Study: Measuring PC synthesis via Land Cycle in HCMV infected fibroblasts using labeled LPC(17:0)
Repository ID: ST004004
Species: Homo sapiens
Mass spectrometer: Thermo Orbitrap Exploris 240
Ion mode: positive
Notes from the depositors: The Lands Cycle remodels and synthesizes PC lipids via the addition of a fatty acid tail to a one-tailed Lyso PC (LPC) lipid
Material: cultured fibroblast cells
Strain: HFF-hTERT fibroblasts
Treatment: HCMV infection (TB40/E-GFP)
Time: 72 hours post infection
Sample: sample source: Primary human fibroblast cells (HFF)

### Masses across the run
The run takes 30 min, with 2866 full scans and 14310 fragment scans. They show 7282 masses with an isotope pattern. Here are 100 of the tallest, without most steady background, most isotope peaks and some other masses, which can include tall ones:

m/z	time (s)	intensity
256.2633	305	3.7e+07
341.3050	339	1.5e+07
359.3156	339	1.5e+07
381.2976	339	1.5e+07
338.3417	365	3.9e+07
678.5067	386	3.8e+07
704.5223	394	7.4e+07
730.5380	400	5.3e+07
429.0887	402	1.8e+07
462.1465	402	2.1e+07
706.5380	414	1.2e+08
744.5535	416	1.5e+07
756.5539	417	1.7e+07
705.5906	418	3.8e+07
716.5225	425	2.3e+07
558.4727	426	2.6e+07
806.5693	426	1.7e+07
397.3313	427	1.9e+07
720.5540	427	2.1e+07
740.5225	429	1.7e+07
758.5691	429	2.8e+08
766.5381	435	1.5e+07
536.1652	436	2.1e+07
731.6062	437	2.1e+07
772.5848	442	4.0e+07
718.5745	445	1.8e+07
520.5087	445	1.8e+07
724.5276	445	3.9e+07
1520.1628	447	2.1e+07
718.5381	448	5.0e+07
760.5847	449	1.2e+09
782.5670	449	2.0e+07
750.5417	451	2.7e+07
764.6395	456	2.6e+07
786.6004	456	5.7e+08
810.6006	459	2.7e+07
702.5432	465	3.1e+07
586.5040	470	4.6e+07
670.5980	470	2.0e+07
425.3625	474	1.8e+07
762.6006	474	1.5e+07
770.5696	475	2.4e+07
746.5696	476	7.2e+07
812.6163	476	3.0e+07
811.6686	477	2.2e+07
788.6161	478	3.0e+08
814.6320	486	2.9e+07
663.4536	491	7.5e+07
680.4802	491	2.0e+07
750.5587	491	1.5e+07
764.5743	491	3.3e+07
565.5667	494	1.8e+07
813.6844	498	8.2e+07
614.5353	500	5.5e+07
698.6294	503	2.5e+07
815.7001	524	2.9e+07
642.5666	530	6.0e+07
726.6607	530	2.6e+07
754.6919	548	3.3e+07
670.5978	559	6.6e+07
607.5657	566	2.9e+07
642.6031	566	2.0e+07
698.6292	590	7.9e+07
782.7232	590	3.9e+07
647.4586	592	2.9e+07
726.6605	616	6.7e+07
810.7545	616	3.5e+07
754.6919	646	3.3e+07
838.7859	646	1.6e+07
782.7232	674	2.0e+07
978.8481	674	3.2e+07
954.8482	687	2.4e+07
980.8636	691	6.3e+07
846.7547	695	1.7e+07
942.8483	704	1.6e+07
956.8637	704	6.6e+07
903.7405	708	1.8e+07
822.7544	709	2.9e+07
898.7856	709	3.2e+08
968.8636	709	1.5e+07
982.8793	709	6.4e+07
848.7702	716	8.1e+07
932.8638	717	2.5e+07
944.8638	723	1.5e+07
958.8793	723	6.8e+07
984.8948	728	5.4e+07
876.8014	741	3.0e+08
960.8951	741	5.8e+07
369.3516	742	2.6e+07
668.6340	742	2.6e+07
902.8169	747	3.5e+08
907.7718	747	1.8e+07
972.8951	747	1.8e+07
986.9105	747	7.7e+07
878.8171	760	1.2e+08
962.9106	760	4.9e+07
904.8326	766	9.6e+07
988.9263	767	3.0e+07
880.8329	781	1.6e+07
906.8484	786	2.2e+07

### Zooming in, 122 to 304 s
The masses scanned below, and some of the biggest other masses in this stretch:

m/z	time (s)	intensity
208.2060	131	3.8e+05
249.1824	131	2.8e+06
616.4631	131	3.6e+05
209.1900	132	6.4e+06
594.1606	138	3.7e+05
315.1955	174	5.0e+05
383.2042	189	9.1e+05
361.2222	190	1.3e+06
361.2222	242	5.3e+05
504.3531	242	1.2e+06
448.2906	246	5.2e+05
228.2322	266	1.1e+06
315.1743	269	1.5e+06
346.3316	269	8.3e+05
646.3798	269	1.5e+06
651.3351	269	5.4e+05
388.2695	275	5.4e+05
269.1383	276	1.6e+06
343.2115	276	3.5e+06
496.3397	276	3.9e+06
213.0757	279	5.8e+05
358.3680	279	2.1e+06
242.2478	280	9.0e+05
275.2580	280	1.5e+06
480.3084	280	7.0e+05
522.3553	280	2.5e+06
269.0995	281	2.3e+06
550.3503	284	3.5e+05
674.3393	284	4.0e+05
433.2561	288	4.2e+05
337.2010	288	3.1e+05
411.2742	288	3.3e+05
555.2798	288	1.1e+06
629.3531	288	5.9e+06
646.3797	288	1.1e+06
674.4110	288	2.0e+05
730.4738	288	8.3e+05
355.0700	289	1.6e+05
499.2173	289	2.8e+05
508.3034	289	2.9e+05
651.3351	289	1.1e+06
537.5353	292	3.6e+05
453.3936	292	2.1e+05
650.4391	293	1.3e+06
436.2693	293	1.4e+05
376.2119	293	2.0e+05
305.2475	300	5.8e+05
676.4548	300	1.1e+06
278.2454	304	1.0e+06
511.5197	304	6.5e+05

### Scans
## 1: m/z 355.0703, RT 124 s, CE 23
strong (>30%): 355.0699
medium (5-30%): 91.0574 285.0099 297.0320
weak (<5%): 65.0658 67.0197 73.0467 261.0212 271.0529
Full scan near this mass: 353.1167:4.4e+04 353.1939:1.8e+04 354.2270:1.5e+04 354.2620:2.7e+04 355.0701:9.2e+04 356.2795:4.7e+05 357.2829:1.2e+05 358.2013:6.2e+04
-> Likely siloxane background ion.

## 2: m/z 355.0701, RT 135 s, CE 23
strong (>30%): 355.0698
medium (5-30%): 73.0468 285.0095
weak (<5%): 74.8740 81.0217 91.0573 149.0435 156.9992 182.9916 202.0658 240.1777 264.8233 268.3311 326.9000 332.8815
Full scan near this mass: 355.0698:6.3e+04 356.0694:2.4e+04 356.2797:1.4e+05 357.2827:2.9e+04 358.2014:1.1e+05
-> Likely siloxane background ion. A better scan would help confirm this.

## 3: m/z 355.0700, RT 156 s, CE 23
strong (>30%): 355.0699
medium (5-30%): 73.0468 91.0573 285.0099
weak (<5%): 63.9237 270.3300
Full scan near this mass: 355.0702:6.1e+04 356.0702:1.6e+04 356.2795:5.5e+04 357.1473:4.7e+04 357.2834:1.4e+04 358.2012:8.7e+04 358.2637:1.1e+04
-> Likely siloxane background ion.

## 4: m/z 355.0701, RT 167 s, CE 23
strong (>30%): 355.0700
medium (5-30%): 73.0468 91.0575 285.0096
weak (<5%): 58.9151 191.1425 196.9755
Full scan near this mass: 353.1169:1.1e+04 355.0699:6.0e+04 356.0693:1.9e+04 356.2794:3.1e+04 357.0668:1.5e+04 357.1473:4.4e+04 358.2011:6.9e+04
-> Likely siloxane background ion.

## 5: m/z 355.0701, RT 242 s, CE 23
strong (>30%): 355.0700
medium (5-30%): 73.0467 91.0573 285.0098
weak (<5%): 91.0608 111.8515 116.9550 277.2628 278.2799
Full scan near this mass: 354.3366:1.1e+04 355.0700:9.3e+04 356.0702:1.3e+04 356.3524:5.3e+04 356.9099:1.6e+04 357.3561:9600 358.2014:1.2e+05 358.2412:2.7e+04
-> Likely siloxane background ion.

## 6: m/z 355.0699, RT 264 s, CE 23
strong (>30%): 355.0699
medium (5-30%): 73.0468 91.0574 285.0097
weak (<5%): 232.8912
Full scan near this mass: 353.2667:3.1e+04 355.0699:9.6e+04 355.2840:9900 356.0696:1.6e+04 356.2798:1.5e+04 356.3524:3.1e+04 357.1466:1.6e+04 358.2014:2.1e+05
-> Likely siloxane background ion.

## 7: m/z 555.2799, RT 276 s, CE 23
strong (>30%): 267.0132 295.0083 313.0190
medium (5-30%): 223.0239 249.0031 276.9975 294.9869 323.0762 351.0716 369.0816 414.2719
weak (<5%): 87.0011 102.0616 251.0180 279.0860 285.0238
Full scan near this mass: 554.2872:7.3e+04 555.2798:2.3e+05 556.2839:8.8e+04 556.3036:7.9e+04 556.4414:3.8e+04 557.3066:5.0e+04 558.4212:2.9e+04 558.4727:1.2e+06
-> Best ion formula, uncertain: C28H43O11+.
Fragment ions: 369.0816 C16H17O10+ | 323.0762 C15H15O8+ | 313.0190 C12H9O10+ | 295.0083 C12H7O9+ | 285.0238 C11H9O9+ | 279.0860 C14H15O6+ | 267.0132 C11H7O8+ | 251.0180 C11H7O7+ | 223.0239 C10H7O6+

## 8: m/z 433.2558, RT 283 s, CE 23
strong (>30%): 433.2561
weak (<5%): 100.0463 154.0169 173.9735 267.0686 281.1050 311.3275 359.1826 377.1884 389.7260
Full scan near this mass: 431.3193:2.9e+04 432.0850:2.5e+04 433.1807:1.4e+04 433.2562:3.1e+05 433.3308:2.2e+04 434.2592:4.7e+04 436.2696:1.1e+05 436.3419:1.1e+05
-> Best ion formula, uncertain: C23H38NaO6+. A better scan would help confirm this.

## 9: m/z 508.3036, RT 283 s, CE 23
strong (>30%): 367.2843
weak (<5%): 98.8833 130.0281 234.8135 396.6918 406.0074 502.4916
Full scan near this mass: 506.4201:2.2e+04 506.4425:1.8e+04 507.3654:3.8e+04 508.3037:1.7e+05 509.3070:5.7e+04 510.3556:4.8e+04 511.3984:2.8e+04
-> Best ion formula, uncertain: C24H47NO8P+. Class: Glycerophospholipids.
Fragment ions: 367.2843 C22H39O4+

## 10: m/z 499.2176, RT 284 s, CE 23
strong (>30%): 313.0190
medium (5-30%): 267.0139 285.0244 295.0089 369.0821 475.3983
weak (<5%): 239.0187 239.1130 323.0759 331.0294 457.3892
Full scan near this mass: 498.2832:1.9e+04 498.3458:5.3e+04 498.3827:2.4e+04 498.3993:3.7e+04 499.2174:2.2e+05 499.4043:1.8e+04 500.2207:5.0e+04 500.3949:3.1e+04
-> The ion is best explained as C24H35O11+.
Fragment ions: 369.0821 C16H17O10+ | 313.0190 C12H9O10+ | 285.0244 C11H9O9+ | 267.0139 C11H7O8+ | 239.0187 C10H7O7+

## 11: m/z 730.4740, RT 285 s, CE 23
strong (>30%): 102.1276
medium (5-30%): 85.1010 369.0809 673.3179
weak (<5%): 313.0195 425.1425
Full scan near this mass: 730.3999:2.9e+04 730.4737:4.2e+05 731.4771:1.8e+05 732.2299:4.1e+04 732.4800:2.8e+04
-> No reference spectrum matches. Ranked ion formulas (unconfirmed): C38H68NO12+ 0.80. Under C38H68NO12+: peaks explained: 369.0809 C16H17O10+, 102.1276 C6H16N+, 85.1010 C6H13+.

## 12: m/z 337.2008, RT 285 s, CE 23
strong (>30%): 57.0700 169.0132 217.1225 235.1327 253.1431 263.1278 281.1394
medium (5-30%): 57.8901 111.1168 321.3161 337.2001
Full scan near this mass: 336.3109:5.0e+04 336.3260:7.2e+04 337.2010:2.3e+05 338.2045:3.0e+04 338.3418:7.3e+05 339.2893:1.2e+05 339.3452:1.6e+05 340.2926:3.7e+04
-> The ion is C19H29O5+. Possibly formed in the source.
Fragment ions: 337.2001 C19H29O5+ precursor | 263.1278 C15H19O4+ (C4H10O lost) | 253.1431 C14H21O4+ (C5H8O lost) | 235.1327 C14H19O3+ | 217.1225 C14H17O2+ | 169.0132 C7H5O5+ | 111.1168 C8H15+ | 57.0700 C4H9+

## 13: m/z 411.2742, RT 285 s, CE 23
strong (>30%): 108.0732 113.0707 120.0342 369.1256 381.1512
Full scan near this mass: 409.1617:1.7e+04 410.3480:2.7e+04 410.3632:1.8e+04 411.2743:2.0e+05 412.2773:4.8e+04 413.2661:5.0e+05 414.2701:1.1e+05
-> Best ion formula, uncertain: C23H39O6+. This ion alone may not settle the call. Much of the strong signal is not assigned to this ion.

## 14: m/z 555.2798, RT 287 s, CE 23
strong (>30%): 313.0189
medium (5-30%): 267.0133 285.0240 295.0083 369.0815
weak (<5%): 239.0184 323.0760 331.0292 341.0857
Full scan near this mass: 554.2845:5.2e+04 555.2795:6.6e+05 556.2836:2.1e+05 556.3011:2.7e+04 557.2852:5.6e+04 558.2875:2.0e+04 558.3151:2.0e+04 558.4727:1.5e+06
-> Best ion formula, uncertain: C28H43O11+.
Fragment ions: 369.0815 C16H17O10+ | 313.0189 C12H9O10+ | 295.0083 C12H7O9+ | 285.0240 C11H9O9+ | 267.0133 C11H7O8+

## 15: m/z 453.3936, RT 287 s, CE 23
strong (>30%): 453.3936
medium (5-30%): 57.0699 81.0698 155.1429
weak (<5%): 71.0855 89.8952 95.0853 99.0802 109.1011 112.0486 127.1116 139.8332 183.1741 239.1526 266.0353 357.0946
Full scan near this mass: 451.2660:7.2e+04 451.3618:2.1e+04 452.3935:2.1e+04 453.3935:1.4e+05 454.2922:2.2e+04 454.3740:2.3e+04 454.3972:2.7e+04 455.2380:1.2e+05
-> The ion is C28H53O4+.
Fragment ions: 453.3936 C28H53O4+ precursor | 183.1741 C12H23O+ | 155.1429 C10H19O+ | 127.1116 C8H15O+ | 109.1011 C8H13+ | 99.0802 C6H11O+ | 95.0853 C7H11+ | 81.0698 C6H9+ | 71.0855 C5H11+ | 57.0699 C4H9+

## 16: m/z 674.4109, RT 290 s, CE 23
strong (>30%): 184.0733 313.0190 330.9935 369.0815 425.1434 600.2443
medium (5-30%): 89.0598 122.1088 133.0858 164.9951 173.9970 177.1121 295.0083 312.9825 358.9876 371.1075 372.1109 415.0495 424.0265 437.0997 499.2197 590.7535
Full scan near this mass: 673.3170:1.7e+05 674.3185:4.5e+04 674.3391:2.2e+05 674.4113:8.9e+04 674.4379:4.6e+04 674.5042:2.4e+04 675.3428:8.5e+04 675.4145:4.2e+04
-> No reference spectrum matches. Formula: undetermined. The spectrum may be mixed.

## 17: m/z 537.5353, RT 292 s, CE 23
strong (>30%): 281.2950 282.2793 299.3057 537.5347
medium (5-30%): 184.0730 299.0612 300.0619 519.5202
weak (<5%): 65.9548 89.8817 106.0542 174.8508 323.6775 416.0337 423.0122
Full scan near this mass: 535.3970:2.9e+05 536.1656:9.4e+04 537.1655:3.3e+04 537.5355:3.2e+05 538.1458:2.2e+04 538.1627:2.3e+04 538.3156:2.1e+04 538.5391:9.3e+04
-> Tentatively N-[2-(hexadecanoylamino)ethyl]hexadecanamide, CCCCCCCCCCCCCCCC(=O)NCCNC(=O)CCCCCCCCCCCCCCC or a related isomer (C34H68N2O2, [M+H]+). Class: Fatty Acyls.
Fragment ions: 537.5347 C34H69N2O2+ precursor | 299.3057 C18H39N2O+ | 282.2793 C18H36NO+ | 281.2950 C18H37N2+
Candidates for C34H68N2O2 [M+H]+, with the chance of each: 0.41 N-[2-(hexadecanoylamino)ethyl]hexadecanamide, CCCCCCCCCCCCCCCC(=O)NCCNC(=O)CCCCCCCCCCCCCCC | 0.04 2-hexyl-N-[2-(2-hexyldecanoylamino)ethyl]decanamide, CCCCCCCCC(CCCCCC)C(=O)NCCNC(=O)C(CCCCCC)CCCCCCCC | 0.55 something else

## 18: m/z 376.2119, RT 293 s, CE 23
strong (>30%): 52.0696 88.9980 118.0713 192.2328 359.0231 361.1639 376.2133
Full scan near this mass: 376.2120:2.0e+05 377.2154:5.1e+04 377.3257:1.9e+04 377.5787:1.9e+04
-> Best ion formula, uncertain: C21H30NO5+. A better scan would help confirm this.

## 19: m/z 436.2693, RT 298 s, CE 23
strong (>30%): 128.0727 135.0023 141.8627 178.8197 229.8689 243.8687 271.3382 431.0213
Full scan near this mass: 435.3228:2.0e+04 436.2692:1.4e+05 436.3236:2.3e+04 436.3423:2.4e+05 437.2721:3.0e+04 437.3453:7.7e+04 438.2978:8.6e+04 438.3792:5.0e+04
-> Best ion formula, uncertain: C24H38NO6+. A better scan would help confirm this. Much of the strong signal is not assigned to this ion. The spectrum may be mixed.

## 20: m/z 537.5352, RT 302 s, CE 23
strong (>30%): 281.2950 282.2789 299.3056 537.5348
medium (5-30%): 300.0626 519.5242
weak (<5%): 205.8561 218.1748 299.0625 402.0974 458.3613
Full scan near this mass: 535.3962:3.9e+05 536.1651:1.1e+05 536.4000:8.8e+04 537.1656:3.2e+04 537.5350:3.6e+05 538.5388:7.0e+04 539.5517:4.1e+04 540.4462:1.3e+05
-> Tentatively N-[2-(hexadecanoylamino)ethyl]hexadecanamide, CCCCCCCCCCCCCCCC(=O)NCCNC(=O)CCCCCCCCCCCCCCC or a related isomer (C34H68N2O2, [M+H]+). Class: Fatty Acyls.
Fragment ions: 537.5348 C34H69N2O2+ precursor | 519.5242 C34H67N2O+ (H2O lost) | 299.3056 C18H39N2O+ | 282.2789 C18H36NO+ | 281.2950 C18H37N2+
Candidates for C34H68N2O2 [M+H]+, with the chance of each: 0.41 N-[2-(hexadecanoylamino)ethyl]hexadecanamide, CCCCCCCCCCCCCCCC(=O)NCCNC(=O)CCCCCCCCCCCCCCC | 0.04 2-hexyl-N-[2-(2-hexyldecanoylamino)ethyl]decanamide, CCCCCCCCC(CCCCCC)C(=O)NCCNC(=O)C(CCCCCC)CCCCCCCC | 0.55 something else

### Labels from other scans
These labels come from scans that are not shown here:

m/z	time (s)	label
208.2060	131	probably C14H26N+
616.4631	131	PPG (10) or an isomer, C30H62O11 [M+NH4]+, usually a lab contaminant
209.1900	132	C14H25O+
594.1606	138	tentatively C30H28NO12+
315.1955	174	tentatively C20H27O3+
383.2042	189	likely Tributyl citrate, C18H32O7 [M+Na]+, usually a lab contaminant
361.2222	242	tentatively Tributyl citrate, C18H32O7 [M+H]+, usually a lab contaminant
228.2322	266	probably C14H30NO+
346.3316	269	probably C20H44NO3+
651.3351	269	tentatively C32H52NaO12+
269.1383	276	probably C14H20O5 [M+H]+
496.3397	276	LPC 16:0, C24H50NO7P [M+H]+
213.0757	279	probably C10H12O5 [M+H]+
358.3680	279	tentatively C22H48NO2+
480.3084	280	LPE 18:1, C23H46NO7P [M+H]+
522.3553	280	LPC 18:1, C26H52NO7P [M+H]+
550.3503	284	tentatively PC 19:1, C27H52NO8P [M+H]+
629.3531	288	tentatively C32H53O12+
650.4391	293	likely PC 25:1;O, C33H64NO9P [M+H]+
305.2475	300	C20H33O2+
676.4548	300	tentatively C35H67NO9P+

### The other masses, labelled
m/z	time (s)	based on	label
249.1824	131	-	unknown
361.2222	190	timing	probably [M+H]+ of the molecule that gives 383.2042 (likely Tributyl citrate), usually a lab contaminant
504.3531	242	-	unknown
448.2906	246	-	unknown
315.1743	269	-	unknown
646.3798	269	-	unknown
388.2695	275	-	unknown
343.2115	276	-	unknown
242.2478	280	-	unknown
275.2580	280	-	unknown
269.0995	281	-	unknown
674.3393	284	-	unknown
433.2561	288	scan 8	tentatively C23H38NaO6+
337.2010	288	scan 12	probably C19H29O5+
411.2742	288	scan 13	tentatively C23H39O6+ (the spectrum may be mixed)
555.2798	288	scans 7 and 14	tentatively C28H43O11+
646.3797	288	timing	probably [M+NH4]+ of the molecule that gives 629.3531 (tentatively C32H52O12)
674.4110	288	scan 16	unknown
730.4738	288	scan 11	unknown
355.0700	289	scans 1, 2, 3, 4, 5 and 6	probably a siloxane background ion
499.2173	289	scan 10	C24H35O11+
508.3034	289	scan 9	tentatively C24H47NO8P+
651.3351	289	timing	probably [M+Na]+ of the molecule that gives 629.3531 (tentatively C32H52O12)
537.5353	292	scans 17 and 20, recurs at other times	tentatively N-[2-(hexadecanoylamino)ethyl]hexadecanamide or an isomer, C34H68N2O2 [M+H]+, usually a lab contaminant (perhaps background, or a peak's tail)
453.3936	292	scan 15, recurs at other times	C28H53O4+ (perhaps background, or a peak's tail)
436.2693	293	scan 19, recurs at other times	tentatively C24H38NO6+ (the spectrum may be mixed) (perhaps background, or a peak's tail)
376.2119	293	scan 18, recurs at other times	tentatively C21H30NO5+ (perhaps background, or a peak's tail)
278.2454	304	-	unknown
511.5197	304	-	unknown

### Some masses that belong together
- At 189 s, 2 masses probably come from one molecule, likely Tributyl citrate (C18H32O7), usually a lab contaminant: 383.2042 [M+Na]+ and 361.2222 [M+H]+.
- At 288 s, 3 masses probably come from one molecule, C32H52O12: 629.3531 [M+H]+, 651.3351 [M+Na]+ and 646.3797 [M+NH4]+.